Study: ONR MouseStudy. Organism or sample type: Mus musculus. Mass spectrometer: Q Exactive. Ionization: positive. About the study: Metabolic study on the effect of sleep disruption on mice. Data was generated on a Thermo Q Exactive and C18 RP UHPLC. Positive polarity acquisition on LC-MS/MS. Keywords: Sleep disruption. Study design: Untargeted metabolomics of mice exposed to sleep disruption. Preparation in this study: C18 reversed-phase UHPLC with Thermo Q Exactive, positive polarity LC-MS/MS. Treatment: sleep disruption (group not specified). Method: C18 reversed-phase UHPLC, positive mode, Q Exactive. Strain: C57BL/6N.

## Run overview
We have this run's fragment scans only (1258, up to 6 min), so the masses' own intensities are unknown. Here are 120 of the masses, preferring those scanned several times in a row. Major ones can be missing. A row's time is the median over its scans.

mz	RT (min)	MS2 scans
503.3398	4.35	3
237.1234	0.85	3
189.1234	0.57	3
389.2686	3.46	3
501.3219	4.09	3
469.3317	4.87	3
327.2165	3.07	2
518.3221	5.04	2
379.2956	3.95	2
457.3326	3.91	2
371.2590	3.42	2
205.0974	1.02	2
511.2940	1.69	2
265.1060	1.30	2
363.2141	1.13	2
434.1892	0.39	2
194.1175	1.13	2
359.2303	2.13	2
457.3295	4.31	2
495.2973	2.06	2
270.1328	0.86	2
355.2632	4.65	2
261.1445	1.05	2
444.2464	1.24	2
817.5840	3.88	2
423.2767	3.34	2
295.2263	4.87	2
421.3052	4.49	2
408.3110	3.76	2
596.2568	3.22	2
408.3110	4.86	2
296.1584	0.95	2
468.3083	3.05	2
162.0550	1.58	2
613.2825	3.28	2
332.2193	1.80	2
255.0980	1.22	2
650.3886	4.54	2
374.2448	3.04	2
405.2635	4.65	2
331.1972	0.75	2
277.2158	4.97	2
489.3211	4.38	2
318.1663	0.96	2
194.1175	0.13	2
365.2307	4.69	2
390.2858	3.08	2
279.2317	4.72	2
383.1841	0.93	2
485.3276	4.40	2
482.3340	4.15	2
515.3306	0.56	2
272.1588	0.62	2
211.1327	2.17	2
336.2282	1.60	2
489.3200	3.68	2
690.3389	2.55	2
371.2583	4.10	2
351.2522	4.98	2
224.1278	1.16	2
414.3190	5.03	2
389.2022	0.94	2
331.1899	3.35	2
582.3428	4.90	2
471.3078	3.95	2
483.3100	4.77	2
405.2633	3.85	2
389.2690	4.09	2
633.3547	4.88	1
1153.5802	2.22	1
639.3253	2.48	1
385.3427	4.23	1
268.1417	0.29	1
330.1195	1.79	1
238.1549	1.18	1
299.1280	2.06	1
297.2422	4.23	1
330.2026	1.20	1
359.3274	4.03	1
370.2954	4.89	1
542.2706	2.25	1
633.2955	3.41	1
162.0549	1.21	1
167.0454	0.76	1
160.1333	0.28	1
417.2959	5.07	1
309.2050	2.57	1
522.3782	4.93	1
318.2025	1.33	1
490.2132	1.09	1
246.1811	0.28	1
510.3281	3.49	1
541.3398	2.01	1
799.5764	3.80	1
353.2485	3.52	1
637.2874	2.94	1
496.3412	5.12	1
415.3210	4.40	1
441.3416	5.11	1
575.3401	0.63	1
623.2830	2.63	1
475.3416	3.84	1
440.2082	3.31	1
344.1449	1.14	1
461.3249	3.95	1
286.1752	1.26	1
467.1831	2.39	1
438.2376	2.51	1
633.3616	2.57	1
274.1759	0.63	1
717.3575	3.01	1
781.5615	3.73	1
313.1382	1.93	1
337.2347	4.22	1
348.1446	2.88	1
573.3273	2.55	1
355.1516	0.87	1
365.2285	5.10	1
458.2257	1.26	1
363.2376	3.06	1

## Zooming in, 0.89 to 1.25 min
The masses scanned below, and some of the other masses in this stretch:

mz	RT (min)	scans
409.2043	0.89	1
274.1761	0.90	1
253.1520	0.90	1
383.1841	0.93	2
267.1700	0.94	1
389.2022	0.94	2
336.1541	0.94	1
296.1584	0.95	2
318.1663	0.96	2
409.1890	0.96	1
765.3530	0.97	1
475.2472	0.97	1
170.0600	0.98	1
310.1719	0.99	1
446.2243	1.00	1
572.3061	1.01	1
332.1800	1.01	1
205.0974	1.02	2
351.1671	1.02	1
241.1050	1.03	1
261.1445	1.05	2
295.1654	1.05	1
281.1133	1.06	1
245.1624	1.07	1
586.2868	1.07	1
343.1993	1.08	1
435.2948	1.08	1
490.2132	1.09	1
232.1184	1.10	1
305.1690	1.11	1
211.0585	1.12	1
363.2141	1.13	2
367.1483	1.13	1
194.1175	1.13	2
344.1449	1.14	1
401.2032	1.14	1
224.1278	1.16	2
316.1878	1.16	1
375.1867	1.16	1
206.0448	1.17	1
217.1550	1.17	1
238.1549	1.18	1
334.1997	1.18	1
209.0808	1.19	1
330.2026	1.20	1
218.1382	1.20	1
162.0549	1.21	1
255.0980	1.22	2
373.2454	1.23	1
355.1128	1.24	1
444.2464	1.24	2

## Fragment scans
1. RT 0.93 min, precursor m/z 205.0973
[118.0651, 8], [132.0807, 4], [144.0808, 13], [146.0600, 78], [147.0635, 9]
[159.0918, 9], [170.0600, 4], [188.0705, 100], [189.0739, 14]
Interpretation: [M+H]+, C11H12N2O2, NC(Cc1c[nH]c2ccccc12)C(=O)O, Tryptophan [level 2] Alternative with the same formula: O=C(O)CNCc1c[nH]c2ccccc12.
Peak formulas, by exact mass: 118.0651 = C8H8N+; 132.0807 = C9H10N+; 144.0808 = C10H10N+; 146.0600 = C9H8NO+; 159.0918 = C10H11N2+; 170.0600 = C11H8NO+; 188.0705 = C11H10NO2+

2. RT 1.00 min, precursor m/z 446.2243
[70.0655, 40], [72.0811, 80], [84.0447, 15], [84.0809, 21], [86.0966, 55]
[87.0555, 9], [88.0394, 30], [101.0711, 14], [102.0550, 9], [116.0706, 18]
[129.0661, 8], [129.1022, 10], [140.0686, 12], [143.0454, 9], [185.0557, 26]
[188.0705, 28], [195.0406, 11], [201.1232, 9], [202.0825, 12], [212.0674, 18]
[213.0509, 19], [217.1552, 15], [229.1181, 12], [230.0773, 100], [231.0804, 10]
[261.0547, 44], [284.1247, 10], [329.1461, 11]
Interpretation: Ion C18H32N5O8+, likely [M+H]+ of C18H31N5O8; structure open. (p = 0.95).
Peak formulas, by exact mass: 70.0655 = C4H8N+; 72.0811 = C4H10N+; 84.0447 = C4H6NO+; 84.0809 = C5H10N+; 86.0966 = C5H12N+; 87.0555 = C3H7N2O+; 88.0394 = C3H6NO2+; 101.0711 = C4H9N2O+; 102.0550 = C4H8NO2+; 116.0706 = C5H10NO2+; 129.0661 = C5H9N2O2+; 129.1022 = C6H13N2O+; 140.0686 = C5H8N4O+•; 143.0454 = C5H7N2O3+; 185.0557 = C7H9N2O4+; 188.0705 = C11H10NO2+; 195.0406 = C8H7N2O4+; 201.1232 = C9H17N2O3+; 202.0825 = C7H12N3O4+; 212.0674 = C8H10N3O4+; 213.0509 = C8H9N2O5+; 217.1552 = C10H21N2O3+; 229.1181 = C10H17N2O4+; 230.0773 = C8H12N3O5+; 284.1247 = C12H18N3O5+; 329.1461 = C13H21N4O6+

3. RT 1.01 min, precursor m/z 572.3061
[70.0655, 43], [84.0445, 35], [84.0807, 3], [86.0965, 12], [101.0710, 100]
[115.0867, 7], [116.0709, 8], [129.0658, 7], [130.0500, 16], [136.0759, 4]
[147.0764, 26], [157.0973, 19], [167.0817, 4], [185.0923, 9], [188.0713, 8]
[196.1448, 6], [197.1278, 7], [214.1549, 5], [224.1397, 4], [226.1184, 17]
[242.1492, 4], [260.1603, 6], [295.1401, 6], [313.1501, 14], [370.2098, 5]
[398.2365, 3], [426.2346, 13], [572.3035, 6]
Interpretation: Ion C24H42N7O9+, likely [M+H]+ of C24H41N7O9; structure open. (p = 0.96).
Peak formulas, by exact mass: 70.0655 = C4H8N+; 84.0445 = C4H6NO+; 86.0965 = C5H12N+; 101.0710 = C4H9N2O+; 115.0867 = C5H11N2O+; 116.0709 = C5H10NO2+; 129.0658 = C5H9N2O2+; 130.0500 = C5H8NO3+; 147.0764 = C5H11N2O3+; 157.0973 = C7H13N2O2+; 185.0923 = C8H13N2O3+; 188.0713 = C11H10NO2+; 196.1448 = C10H18N3O+; 197.1278 = C10H17N2O2+; 214.1549 = C10H20N3O2+; 226.1184 = C10H16N3O3+; 242.1492 = C11H20N3O3+; 260.1603 = C11H22N3O4+; 370.2098 = C16H28N5O5+; 426.2346 = C19H32N5O6+; 572.3035 = C24H42N7O9+ precursor

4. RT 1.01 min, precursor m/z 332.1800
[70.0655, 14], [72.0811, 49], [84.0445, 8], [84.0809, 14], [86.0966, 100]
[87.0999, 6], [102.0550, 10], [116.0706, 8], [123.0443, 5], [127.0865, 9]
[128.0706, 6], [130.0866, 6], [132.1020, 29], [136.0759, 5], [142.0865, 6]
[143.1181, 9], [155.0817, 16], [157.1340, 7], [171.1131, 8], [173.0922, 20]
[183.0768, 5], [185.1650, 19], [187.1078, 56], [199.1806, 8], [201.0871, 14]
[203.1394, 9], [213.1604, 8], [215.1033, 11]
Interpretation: Ion C14H26N3O6+, likely [M+H]+ of C14H25N3O6; structure open. (p = 0.97).
Possible structures for C14H25N3O6 [M+H]+ (probability): Asp-Val-Val, CC(C)C(NC(=O)C(NC(=O)C(N)CC(=O)O)C(C)C)C(=O)O (14%); none of these (86%)
Peak formulas, by exact mass: 70.0655 = C4H8N+; 72.0811 = C4H10N+; 84.0445 = C4H6NO+; 84.0809 = C5H10N+; 86.0966 = C5H12N+; 102.0550 = C4H8NO2+; 116.0706 = C5H10NO2+; 123.0443 = C7H7O2+; 127.0865 = C6H11N2O+; 128.0706 = C6H10NO2+; 130.0866 = C6H12NO2+; 132.1020 = C6H14NO2+; 136.0759 = C8H10NO+; 142.0865 = C7H12NO2+; 143.1181 = C7H15N2O+; 155.0817 = C7H11N2O2+; 157.1340 = C8H17N2O+; 171.1131 = C8H15N2O2+; 173.0922 = C7H13N2O3+; 183.0768 = C8H11N2O3+; 185.1650 = C10H21N2O+; 187.1078 = C8H15N2O3+; 199.1806 = C11H23N2O+; 201.0871 = C8H13N2O4+; 203.1394 = C9H19N2O3+; 213.1604 = C11H21N2O2+; 215.1033 = C9H15N2O4+

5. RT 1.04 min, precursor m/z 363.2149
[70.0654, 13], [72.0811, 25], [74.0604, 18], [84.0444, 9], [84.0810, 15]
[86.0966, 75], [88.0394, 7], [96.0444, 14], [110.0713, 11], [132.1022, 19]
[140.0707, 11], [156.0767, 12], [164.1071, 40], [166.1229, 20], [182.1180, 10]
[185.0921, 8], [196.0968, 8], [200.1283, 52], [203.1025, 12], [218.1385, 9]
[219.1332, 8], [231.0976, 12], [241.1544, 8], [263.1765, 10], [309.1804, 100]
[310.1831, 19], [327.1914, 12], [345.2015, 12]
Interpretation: Ion C16H31N2O7+, likely [M+H]+ of C16H30N2O7; structure open. (p = 0.75).
Peak formulas, by exact mass: 70.0654 = C4H8N+; 72.0811 = C4H10N+; 74.0604 = C3H8NO+; 84.0444 = C4H6NO+; 84.0810 = C5H10N+; 86.0966 = C5H12N+; 88.0394 = C3H6NO2+; 96.0444 = C5H6NO+; 132.1022 = C6H14NO2+; 140.0707 = C7H10NO2+; 164.1071 = C10H14NO+; 166.1229 = C10H16NO+; 182.1180 = C10H16NO2+; 185.0921 = C8H13N2O3+; 196.0968 = C10H14NO3+; 200.1283 = C10H18NO3+; 203.1025 = C8H15N2O4+; 218.1385 = C10H20NO4+; 219.1332 = C9H19N2O4+; 231.0976 = C9H15N2O5+; 241.1544 = C12H21N2O3+; 263.1765 = C15H23N2O2+; 309.1804 = C16H25N2O4+; 327.1914 = C16H27N2O5+; 345.2015 = C16H29N2O6+

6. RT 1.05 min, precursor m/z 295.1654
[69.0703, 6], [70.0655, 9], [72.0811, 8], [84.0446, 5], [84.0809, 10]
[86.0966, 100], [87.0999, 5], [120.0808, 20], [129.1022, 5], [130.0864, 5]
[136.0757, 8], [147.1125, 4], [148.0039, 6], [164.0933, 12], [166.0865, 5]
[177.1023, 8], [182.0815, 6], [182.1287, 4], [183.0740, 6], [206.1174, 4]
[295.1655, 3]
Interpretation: The ion is C15H23N2O4+. (p = 1.00). Class: Carboxylic acids and derivatives. May be an in-source fragment.
Peak formulas, by exact mass: 69.0703 = C5H9+; 70.0655 = C4H8N+; 72.0811 = C4H10N+; 84.0446 = C4H6NO+; 84.0809 = C5H10N+; 86.0966 = C5H12N+; 120.0808 = C8H10N+; 129.1022 = C6H13N2O+; 130.0864 = C6H12NO2+; 136.0757 = C8H10NO+; 166.0865 = C9H12NO2+; 177.1023 = C10H13N2O+; 182.0815 = C9H12NO3+; 206.1174 = C12H16NO2+; 295.1655 = C15H23N2O4+ precursor

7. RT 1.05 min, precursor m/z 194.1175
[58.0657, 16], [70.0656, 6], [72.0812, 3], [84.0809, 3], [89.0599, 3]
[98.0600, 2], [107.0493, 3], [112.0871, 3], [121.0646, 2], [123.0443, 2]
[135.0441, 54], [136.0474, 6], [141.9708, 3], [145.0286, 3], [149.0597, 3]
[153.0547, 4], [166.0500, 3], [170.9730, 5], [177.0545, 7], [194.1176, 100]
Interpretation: Ion C11H16NO2+, likely [M+H]+ of C11H15NO2; structure open. (p = 0.83).
Peak formulas, by exact mass: 58.0657 = C3H8N+; 70.0656 = C4H8N+; 72.0812 = C4H10N+; 84.0809 = C5H10N+; 98.0600 = C5H8NO+; 107.0493 = C7H7O+; 121.0646 = C8H9O+; 123.0443 = C7H7O2+; 135.0441 = C8H7O2+; 149.0597 = C9H9O2+; 194.1176 = C11H16NO2+ precursor

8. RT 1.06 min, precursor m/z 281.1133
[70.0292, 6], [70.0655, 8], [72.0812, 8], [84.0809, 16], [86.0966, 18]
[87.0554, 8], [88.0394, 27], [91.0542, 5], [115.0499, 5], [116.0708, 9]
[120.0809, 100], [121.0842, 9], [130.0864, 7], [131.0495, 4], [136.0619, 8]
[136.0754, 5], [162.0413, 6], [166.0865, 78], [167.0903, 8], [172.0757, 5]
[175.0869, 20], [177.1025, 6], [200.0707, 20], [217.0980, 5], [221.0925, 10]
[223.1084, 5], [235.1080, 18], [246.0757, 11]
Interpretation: [M+H]+ of C13H16N2O5. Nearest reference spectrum Asp-Phe, NC(CC(=O)O)C(=O)NC(Cc1ccccc1)C(=O)O; the fit is partial, so an isomer is as likely.
Peak formulas, by exact mass: 70.0292 = C3H4NO+; 88.0394 = C3H6NO2+; 91.0542 = C7H7+; 120.0809 = C8H10N+; 131.0495 = C9H7O+; 166.0865 = C9H12NO2+; 172.0757 = C11H10NO+; 175.0869 = C10H11N2O+; 200.0707 = C12H10NO2+; 217.0980 = C12H13N2O2+; 221.0925 = C11H13N2O3+; 235.1080 = C12H15N2O3+; 246.0757 = C13H12NO4+

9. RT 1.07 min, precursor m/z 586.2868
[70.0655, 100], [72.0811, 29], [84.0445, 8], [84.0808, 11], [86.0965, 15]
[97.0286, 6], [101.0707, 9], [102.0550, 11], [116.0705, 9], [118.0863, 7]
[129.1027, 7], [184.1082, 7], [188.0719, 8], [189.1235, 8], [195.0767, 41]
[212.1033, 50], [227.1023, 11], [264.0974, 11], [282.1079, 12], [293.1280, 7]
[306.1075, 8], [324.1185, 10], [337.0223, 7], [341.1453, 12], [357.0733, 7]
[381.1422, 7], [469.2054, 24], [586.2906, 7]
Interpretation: Ion C24H40N7O10+, likely [M+H]+ of C24H39N7O10; structure open. (p = 0.97). Class: Polypeptides.
Peak formulas, by exact mass: 70.0655 = C4H8N+; 72.0811 = C4H10N+; 84.0445 = C4H6NO+; 84.0808 = C5H10N+; 86.0965 = C5H12N+; 97.0286 = C5H5O2+; 101.0707 = C4H9N2O+; 102.0550 = C4H8NO2+; 116.0705 = C5H10NO2+; 118.0863 = C5H12NO2+; 129.1027 = C6H13N2O+; 184.1082 = C8H14N3O2+; 189.1235 = C8H17N2O3+; 195.0767 = C9H11N2O3+; 212.1033 = C9H14N3O3+; 227.1023 = C10H15N2O4+; 264.0974 = C12H14N3O4+; 282.1079 = C12H16N3O5+; 293.1280 = C18H17N2O2+; 306.1075 = C14H16N3O5+; 324.1185 = C14H18N3O6+

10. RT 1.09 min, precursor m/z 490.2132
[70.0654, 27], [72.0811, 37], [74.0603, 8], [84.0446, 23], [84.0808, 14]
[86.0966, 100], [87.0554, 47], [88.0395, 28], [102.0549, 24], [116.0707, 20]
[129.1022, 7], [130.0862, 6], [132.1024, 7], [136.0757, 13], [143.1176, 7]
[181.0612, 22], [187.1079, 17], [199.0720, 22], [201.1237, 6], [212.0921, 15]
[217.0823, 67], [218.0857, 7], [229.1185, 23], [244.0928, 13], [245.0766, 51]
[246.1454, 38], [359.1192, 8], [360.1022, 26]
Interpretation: Ion C19H32N5O10+, likely [M+H]+ of C19H31N5O10; structure open. (p = 0.97).
Peak formulas, by exact mass: 70.0654 = C4H8N+; 72.0811 = C4H10N+; 74.0603 = C3H8NO+; 84.0446 = C4H6NO+; 84.0808 = C5H10N+; 86.0966 = C5H12N+; 87.0554 = C3H7N2O+; 88.0395 = C3H6NO2+; 102.0549 = C4H8NO2+; 116.0707 = C5H10NO2+; 129.1022 = C6H13N2O+; 130.0862 = C6H12NO2+; 132.1024 = C6H14NO2+; 136.0757 = C8H10NO+; 143.1176 = C7H15N2O+; 181.0612 = C8H9N2O3+; 187.1079 = C8H15N2O3+; 199.0720 = C8H11N2O4+; 201.1237 = C9H17N2O3+; 217.0823 = C8H13N2O5+; 229.1185 = C10H17N2O4+; 244.0928 = C9H14N3O5+; 245.0766 = C9H13N2O6+; 246.1454 = C10H20N3O4+; 359.1192 = C13H19N4O8+; 360.1022 = C13H18N3O9+

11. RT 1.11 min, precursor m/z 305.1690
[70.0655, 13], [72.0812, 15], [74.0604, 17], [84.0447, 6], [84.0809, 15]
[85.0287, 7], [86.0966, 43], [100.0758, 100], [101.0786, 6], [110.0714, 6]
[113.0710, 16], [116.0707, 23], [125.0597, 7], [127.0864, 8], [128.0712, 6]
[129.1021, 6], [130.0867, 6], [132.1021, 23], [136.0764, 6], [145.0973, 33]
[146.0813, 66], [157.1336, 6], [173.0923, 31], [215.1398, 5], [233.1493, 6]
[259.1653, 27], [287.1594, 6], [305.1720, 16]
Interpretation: Ion C13H25N2O6+, likely [M+H]+ of C13H24N2O6; structure open. (p = 0.95).
Possible structures for C13H24N2O6 [M+H]+ (probability): CCC(C)C(NC(=O)C(NC(C)C(=O)O)C(C)O)C(=O)O (in silico) (5%); CCC(C)C(NC(=O)C(C)NC(C(=O)O)C(C)O)C(=O)O (in silico) (5%); none of these (90%)
Peak formulas, by exact mass: 70.0655 = C4H8N+; 72.0812 = C4H10N+; 74.0604 = C3H8NO+; 84.0447 = C4H6NO+; 84.0809 = C5H10N+; 85.0287 = C4H5O2+; 86.0966 = C5H12N+; 100.0758 = C5H10NO+; 113.0710 = C5H9N2O+; 116.0707 = C5H10NO2+; 125.0597 = C7H9O2+; 127.0864 = C6H11N2O+; 128.0712 = C6H10NO2+; 129.1021 = C6H13N2O+; 130.0867 = C6H12NO2+; 132.1021 = C6H14NO2+; 136.0764 = C8H10NO+; 145.0973 = C6H13N2O2+; 146.0813 = C6H12NO3+; 157.1336 = C8H17N2O+; 173.0923 = C7H13N2O3+; 215.1398 = C10H19N2O3+; 233.1493 = C10H21N2O4+; 259.1653 = C12H23N2O4+; 287.1594 = C13H23N2O5+; 305.1720 = C13H25N2O6+ precursor

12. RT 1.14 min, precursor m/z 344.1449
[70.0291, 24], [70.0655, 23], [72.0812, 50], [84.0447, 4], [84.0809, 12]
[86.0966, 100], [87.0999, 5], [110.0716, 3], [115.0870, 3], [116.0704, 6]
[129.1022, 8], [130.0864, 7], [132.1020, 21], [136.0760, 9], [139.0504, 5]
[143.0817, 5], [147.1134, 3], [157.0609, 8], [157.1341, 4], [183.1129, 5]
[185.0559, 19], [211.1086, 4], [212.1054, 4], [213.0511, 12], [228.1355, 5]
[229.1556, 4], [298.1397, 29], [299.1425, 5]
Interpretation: Ion formula probably C14H22N3O7+. This scan alone may not settle the call. (p = 0.81).
Peak formulas, by exact mass: 70.0291 = C3H4NO+; 70.0655 = C4H8N+; 72.0812 = C4H10N+; 84.0447 = C4H6NO+; 84.0809 = C5H10N+; 86.0966 = C5H12N+; 116.0704 = C5H10NO2+; 129.1022 = C6H13N2O+; 130.0864 = C6H12NO2+; 132.1020 = C6H14NO2+; 136.0760 = C8H10NO+; 139.0504 = C6H7N2O2+; 143.0817 = C6H11N2O2+; 157.0609 = C6H9N2O3+; 183.1129 = C9H15N2O2+; 185.0559 = C7H9N2O4+; 211.1086 = C10H15N2O3+; 213.0511 = C8H9N2O5+; 298.1397 = C13H20N3O5+

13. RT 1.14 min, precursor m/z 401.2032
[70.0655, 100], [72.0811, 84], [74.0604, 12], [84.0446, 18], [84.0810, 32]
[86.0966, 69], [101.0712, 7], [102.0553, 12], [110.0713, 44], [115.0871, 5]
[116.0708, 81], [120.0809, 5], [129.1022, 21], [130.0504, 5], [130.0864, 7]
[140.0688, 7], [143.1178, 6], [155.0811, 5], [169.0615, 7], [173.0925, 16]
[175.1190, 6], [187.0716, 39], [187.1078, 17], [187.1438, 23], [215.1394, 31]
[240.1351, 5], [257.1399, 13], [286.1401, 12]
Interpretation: Ion C17H29N4O7+, likely [M+H]+ of C17H28N4O7; structure open. (p = 0.89).
Peak formulas, by exact mass: 70.0655 = C4H8N+; 72.0811 = C4H10N+; 74.0604 = C3H8NO+; 84.0446 = C4H6NO+; 84.0810 = C5H10N+; 86.0966 = C5H12N+; 101.0712 = C4H9N2O+; 102.0553 = C4H8NO2+; 110.0713 = C5H8N3+; 115.0871 = C5H11N2O+; 116.0708 = C5H10NO2+; 120.0809 = C8H10N+; 129.1022 = C6H13N2O+; 130.0504 = C5H8NO3+; 130.0864 = C6H12NO2+; 143.1178 = C7H15N2O+; 155.0811 = C7H11N2O2+; 169.0615 = C7H9N2O3+; 173.0925 = C7H13N2O3+; 175.1190 = C6H15N4O2+; 187.0716 = C7H11N2O4+; 187.1078 = C8H15N2O3+; 187.1438 = C9H19N2O2+; 215.1394 = C10H19N2O3+; 240.1351 = C11H18N3O3+; 286.1401 = C12H20N3O5+

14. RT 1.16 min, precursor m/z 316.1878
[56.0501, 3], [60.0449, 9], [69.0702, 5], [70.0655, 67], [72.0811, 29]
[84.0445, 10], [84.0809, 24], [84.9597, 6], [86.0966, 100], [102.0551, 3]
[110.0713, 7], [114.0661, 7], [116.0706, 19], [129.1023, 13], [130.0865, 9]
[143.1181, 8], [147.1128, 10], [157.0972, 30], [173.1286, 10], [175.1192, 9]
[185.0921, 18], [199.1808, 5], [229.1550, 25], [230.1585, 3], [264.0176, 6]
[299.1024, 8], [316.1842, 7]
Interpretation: Ion C14H26N3O5+, likely [M+H]+ of C14H25N3O5; structure open. This scan alone may not settle the call. (p = 0.72).
Possible structures for C14H25N3O5 [M+H]+ (probability): Ser-Pro-Ile, CCC(C)C(NC(=O)C1CCCN1C(=O)C(N)CO)C(=O)O (40%); Ser-Pro-Leu, CC(C)CC(NC(=O)C1CCCN1C(=O)C(N)CO)C(=O)O (7%); none of these (53%)
Peak formulas, by exact mass: 60.0449 = C2H6NO+; 69.0702 = C5H9+; 70.0655 = C4H8N+; 72.0811 = C4H10N+; 84.0445 = C4H6NO+; 84.0809 = C5H10N+; 86.0966 = C5H12N+; 110.0713 = C5H8N3+; 114.0661 = C4H8N3O+; 116.0706 = C5H10NO2+; 129.1023 = C6H13N2O+; 130.0865 = C6H12NO2+; 143.1181 = C7H15N2O+; 147.1128 = C6H15N2O2+; 157.0972 = C7H13N2O2+; 173.1286 = C8H17N2O2+; 185.0921 = C8H13N2O3+; 199.1808 = C11H23N2O+; 229.1550 = C11H21N2O3+; 316.1842 = C14H26N3O5+ precursor

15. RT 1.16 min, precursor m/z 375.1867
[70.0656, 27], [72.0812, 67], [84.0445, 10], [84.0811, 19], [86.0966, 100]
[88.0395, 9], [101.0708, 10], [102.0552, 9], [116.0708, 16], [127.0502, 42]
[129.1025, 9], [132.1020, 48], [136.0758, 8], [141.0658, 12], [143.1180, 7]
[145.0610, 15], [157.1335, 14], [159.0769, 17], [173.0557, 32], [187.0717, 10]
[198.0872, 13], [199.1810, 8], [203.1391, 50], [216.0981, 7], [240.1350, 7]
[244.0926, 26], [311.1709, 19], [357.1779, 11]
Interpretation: Ion C15H27N4O7+, likely [M+H]+ of C15H26N4O7; structure open. (p = 0.99).
Peak formulas, by exact mass: 70.0656 = C4H8N+; 72.0812 = C4H10N+; 84.0445 = C4H6NO+; 84.0811 = C5H10N+; 86.0966 = C5H12N+; 88.0395 = C3H6NO2+; 101.0708 = C4H9N2O+; 102.0552 = C4H8NO2+; 116.0708 = C5H10NO2+; 127.0502 = C5H7N2O2+; 129.1025 = C6H13N2O+; 132.1020 = C6H14NO2+; 136.0758 = C8H10NO+; 141.0658 = C6H9N2O2+; 143.1180 = C7H15N2O+; 145.0610 = C5H9N2O3+; 157.1335 = C8H17N2O+; 159.0769 = C6H11N2O3+; 173.0557 = C6H9N2O4+; 187.0717 = C7H11N2O4+; 198.0872 = C8H12N3O3+; 199.1810 = C11H23N2O+; 203.1391 = C9H19N2O3+; 216.0981 = C8H14N3O4+; 240.1350 = C11H18N3O3+; 244.0926 = C9H14N3O5+; 311.1709 = C14H23N4O4+; 357.1779 = C15H25N4O6+

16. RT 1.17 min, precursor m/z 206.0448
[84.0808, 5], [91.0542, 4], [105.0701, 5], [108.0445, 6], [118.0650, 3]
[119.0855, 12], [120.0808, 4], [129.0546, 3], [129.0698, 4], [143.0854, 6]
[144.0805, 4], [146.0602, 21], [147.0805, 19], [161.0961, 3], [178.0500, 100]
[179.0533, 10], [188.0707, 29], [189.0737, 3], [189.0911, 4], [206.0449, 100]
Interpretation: [M+H]+ of C10H7NO4, probably xanthurenic acid, O=C(O)c1cc(O)c2cccc(O)c2n1. (p = 0.88).
Possible structures for C10H7NO4 [M+H]+ (probability): xanthurenic acid, O=C(O)c1cc(O)c2cccc(O)c2n1 (88%); none of these (12%)
Peak formulas, by exact mass: 108.0445 = C6H6NO+; 178.0500 = C9H8NO3+; 206.0449 = C10H8NO4+ precursor

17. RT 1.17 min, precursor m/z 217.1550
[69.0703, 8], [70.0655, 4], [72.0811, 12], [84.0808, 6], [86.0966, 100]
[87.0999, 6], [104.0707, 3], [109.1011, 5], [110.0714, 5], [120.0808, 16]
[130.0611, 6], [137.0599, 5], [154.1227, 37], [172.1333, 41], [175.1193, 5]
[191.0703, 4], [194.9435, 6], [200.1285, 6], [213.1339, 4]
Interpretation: Ion C10H21N2O3+, likely [M+H]+ of C10H20N2O3; structure open. (p = 0.96).
Peak formulas, by exact mass: 69.0703 = C5H9+; 70.0655 = C4H8N+; 72.0811 = C4H10N+; 84.0808 = C5H10N+; 86.0966 = C5H12N+; 109.1011 = C8H13+; 120.0808 = C8H10N+; 154.1227 = C9H16NO+; 172.1333 = C9H18NO2+; 200.1285 = C10H18NO3+

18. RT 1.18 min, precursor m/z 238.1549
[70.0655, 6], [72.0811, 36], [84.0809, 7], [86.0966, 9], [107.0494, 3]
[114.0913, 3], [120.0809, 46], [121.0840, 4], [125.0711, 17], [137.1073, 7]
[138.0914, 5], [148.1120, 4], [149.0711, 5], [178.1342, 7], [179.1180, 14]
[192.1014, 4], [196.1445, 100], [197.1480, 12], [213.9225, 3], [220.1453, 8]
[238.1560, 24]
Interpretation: Ion C12H20N3O2+, likely [M+H]+ of C12H19N3O2; structure open. (p = 0.79).
Peak formulas, by exact mass: 70.0655 = C4H8N+; 72.0811 = C4H10N+; 84.0809 = C5H10N+; 86.0966 = C5H12N+; 120.0809 = C8H10N+; 125.0711 = C6H9N2O+; 137.1073 = C8H13N2+; 138.0914 = C8H12NO+; 149.0711 = C8H9N2O+; 178.1342 = C10H16N3+; 179.1180 = C10H15N2O+; 196.1445 = C10H18N3O+; 220.1453 = C12H18N3O+; 238.1560 = C12H20N3O2+ precursor

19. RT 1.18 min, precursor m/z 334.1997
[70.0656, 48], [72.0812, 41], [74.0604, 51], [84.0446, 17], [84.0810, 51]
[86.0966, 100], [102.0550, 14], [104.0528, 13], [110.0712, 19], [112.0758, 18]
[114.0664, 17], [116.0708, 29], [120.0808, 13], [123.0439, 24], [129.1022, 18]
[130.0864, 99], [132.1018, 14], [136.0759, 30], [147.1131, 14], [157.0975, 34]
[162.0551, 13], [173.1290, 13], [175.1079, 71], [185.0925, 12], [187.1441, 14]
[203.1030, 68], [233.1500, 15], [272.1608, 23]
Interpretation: [M+H]+ of C14H27N3O6; a weak lead is Thr-Thr-Leu, CC(C)CC(NC(=O)C(NC(=O)C(N)C(C)O)C(C)O)C(=O)O or something close to it. (p = 0.51).
Possible structures for C14H27N3O6 [M+H]+ (probability): Thr-Thr-Leu, CC(C)CC(NC(=O)C(NC(=O)C(N)C(C)O)C(C)O)C(=O)O (15%); Thr-Thr-Ile, CCC(C)C(NC(=O)C(NC(=O)C(N)C(C)O)C(C)O)C(=O)O (11%); none of these (74%)
Peak formulas, by exact mass: 70.0656 = C4H8N+; 72.0812 = C4H10N+; 74.0604 = C3H8NO+; 84.0446 = C4H6NO+; 84.0810 = C5H10N+; 86.0966 = C5H12N+; 102.0550 = C4H8NO2+; 110.0712 = C5H8N3+; 112.0758 = C6H10NO+; 114.0664 = C4H8N3O+; 116.0708 = C5H10NO2+; 120.0808 = C8H10N+; 123.0439 = C7H7O2+; 129.1022 = C6H13N2O+; 130.0864 = C6H12NO2+; 132.1018 = C6H14NO2+; 136.0759 = C8H10NO+; 147.1131 = C6H15N2O2+; 157.0975 = C7H13N2O2+; 162.0551 = C9H8NO2+; 173.1290 = C8H17N2O2+; 175.1079 = C7H15N2O3+; 185.0925 = C8H13N2O3+; 187.1441 = C9H19N2O2+; 203.1030 = C8H15N2O4+; 233.1500 = C10H21N2O4+; 272.1608 = C12H22N3O4+

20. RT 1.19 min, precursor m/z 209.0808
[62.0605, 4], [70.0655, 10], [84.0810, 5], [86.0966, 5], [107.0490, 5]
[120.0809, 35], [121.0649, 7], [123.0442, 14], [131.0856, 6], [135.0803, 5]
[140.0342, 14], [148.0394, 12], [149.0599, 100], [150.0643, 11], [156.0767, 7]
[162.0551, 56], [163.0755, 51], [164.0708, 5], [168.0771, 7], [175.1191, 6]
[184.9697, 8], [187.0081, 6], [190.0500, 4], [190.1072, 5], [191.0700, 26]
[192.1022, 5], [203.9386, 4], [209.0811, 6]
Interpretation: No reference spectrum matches. No formula scored well. Precursor loses H2O to 191.0700, CH2O2 to 163.0755, C2H4O2 to 149.0599. By mass alone: 140.0342 C6H6NO3+, 131.0856 C10H11+, 70.0655 C4H8N+.

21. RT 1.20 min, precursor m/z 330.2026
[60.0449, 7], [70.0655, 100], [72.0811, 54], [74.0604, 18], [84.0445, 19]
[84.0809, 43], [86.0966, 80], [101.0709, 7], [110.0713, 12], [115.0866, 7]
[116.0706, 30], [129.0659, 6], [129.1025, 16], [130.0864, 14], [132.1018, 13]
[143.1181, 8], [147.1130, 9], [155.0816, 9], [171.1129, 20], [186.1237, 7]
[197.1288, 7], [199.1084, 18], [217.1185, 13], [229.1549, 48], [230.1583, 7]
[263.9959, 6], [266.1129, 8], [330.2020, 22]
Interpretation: Ion C15H28N3O5+, likely [M+H]+ of C15H27N3O5; structure open. (p = 0.95).
Possible structures for C15H27N3O5 [M+H]+ (probability): Thr-Ile-Pro, CCC(C)C(NC(=O)C(N)C(C)O)C(=O)N1CCCC1C(=O)O (18%); Thr-Pro-Ile, CCC(C)C(NC(=O)C1CCCN1C(=O)C(N)C(C)O)C(=O)O (4%); none of these (78%)
Peak formulas, by exact mass: 60.0449 = C2H6NO+; 70.0655 = C4H8N+; 72.0811 = C4H10N+; 74.0604 = C3H8NO+; 84.0445 = C4H6NO+; 84.0809 = C5H10N+; 86.0966 = C5H12N+; 101.0709 = C4H9N2O+; 110.0713 = C5H8N3+; 115.0866 = C5H11N2O+; 116.0706 = C5H10NO2+; 129.0659 = C5H9N2O2+; 129.1025 = C6H13N2O+; 130.0864 = C6H12NO2+; 132.1018 = C6H14NO2+; 143.1181 = C7H15N2O+; 147.1130 = C6H15N2O2+; 155.0816 = C7H11N2O2+; 171.1129 = C8H15N2O2+; 186.1237 = C8H16N3O2+; 197.1288 = C10H17N2O2+; 199.1084 = C9H15N2O3+; 217.1185 = C9H17N2O4+; 229.1549 = C11H21N2O3+; 330.2020 = C15H28N3O5+ precursor

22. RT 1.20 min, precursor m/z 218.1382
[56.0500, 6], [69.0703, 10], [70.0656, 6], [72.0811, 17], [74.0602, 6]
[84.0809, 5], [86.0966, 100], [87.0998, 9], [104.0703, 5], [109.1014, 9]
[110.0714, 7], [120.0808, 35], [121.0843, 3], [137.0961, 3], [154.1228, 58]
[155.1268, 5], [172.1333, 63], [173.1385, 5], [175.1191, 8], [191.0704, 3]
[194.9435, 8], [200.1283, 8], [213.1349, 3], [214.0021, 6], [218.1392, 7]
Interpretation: The ion is C10H20NO4+. (p = 1.00).
Peak formulas, by exact mass: 56.0500 = C3H6N+; 69.0703 = C5H9+; 70.0656 = C4H8N+; 72.0811 = C4H10N+; 74.0602 = C3H8NO+; 84.0809 = C5H10N+; 86.0966 = C5H12N+; 104.0703 = C4H10NO2+; 109.1014 = C8H13+; 120.0808 = C8H10N+; 154.1228 = C9H16NO+; 172.1333 = C9H18NO2+; 200.1283 = C10H18NO3+; 218.1392 = C10H20NO4+ precursor

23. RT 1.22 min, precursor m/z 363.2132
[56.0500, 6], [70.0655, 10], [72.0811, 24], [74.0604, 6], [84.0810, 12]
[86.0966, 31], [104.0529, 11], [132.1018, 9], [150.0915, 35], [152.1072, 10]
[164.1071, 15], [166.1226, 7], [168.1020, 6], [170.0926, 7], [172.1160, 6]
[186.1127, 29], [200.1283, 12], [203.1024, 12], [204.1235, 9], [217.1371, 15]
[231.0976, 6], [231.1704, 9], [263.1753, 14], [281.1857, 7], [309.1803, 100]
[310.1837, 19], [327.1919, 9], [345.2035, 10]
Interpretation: Ion C16H31N2O7+, likely [M+H]+ of C16H30N2O7; structure open. (p = 0.82).
Peak formulas, by exact mass: 56.0500 = C3H6N+; 70.0655 = C4H8N+; 72.0811 = C4H10N+; 74.0604 = C3H8NO+; 84.0810 = C5H10N+; 86.0966 = C5H12N+; 132.1018 = C6H14NO2+; 150.0915 = C9H12NO+; 152.1072 = C9H14NO+; 164.1071 = C10H14NO+; 166.1226 = C10H16NO+; 168.1020 = C9H14NO2+; 186.1127 = C9H16NO3+; 200.1283 = C10H18NO3+; 203.1024 = C8H15N2O4+; 204.1235 = C9H18NO4+; 231.0976 = C9H15N2O5+; 231.1704 = C11H23N2O3+; 263.1753 = C15H23N2O2+; 281.1857 = C15H25N2O3+; 309.1803 = C16H25N2O4+; 327.1919 = C16H27N2O5+; 345.2035 = C16H29N2O6+

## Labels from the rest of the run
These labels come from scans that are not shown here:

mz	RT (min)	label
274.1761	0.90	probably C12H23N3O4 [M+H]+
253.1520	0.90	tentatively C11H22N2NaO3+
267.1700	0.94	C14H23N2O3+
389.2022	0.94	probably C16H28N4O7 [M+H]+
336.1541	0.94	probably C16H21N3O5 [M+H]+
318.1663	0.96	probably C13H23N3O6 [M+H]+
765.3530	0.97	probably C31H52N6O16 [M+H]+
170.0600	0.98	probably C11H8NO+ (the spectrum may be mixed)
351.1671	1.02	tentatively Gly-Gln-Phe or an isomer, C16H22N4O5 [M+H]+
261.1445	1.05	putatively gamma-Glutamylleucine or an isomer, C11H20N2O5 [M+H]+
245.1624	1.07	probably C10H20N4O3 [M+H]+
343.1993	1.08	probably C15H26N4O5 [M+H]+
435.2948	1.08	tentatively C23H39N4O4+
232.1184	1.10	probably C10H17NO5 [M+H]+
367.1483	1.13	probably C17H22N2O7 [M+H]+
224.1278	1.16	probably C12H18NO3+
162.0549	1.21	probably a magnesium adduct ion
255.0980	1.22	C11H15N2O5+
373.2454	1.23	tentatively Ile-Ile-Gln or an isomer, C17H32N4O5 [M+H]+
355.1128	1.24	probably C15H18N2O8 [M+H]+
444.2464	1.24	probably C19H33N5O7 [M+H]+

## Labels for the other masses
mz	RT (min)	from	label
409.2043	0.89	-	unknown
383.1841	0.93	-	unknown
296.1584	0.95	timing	probably [M+Na]+ of the molecule that gives 274.1761 (C12H23N3O4)
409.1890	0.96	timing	probably [2M+H]+ of the molecule that gives 205.0974 (putatively Tryptophan or an isomer)
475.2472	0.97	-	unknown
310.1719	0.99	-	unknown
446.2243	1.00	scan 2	probably C18H31N5O8 [M+H]+
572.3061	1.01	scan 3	probably C24H41N7O9 [M+H]+
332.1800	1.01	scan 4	probably C14H25N3O6 [M+H]+
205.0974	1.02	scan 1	putatively Tryptophan or an isomer, C11H12N2O2 [M+H]+
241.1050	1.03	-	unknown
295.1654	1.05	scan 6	C15H23N2O4+
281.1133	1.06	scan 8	tentatively Asp-Phe or an isomer, C13H16N2O5 [M+H]+
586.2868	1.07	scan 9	probably C24H39N7O10 [M+H]+
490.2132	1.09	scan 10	probably C19H31N5O10 [M+H]+
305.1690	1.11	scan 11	probably C13H24N2O6 [M+H]+
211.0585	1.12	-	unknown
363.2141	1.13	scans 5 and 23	probably C16H30N2O7 [M+H]+
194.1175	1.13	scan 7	probably C11H15NO2 [M+H]+
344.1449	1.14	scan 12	tentatively C14H22N3O7+
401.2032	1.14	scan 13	probably C17H28N4O7 [M+H]+
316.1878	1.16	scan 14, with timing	probably [M+H-H2O]+ of the molecule that gives 334.1997 (tentatively Thr-Thr-Leu or an isomer)
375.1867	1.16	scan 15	probably C15H26N4O7 [M+H]+
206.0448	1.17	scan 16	likely xanthurenic acid, C10H7NO4 [M+H]+
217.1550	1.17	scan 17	probably C10H20N2O3 [M+H]+
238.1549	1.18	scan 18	probably C12H19N3O2 [M+H]+
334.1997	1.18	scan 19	tentatively Thr-Thr-Leu or an isomer, C14H27N3O6 [M+H]+
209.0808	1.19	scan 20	unknown
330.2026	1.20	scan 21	probably C15H27N3O5 [M+H]+
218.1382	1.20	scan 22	C10H20NO4+

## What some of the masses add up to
- At 0.90 min, 2 masses probably come from one molecule, C12H23N3O4: 274.1761 [M+H]+ and 296.1584 [M+Na]+.
- At 1.02 min, 2 masses probably come from one molecule, putatively Tryptophan or an isomer (C11H12N2O2): 205.0974 [M+H]+ and 409.1890 [2M+H]+.
- At 1.18 min, 2 masses probably come from one molecule, tentatively Thr-Thr-Leu or an isomer (C14H27N3O6): 334.1997 [M+H]+ and 316.1878 [M+H-H2O]+.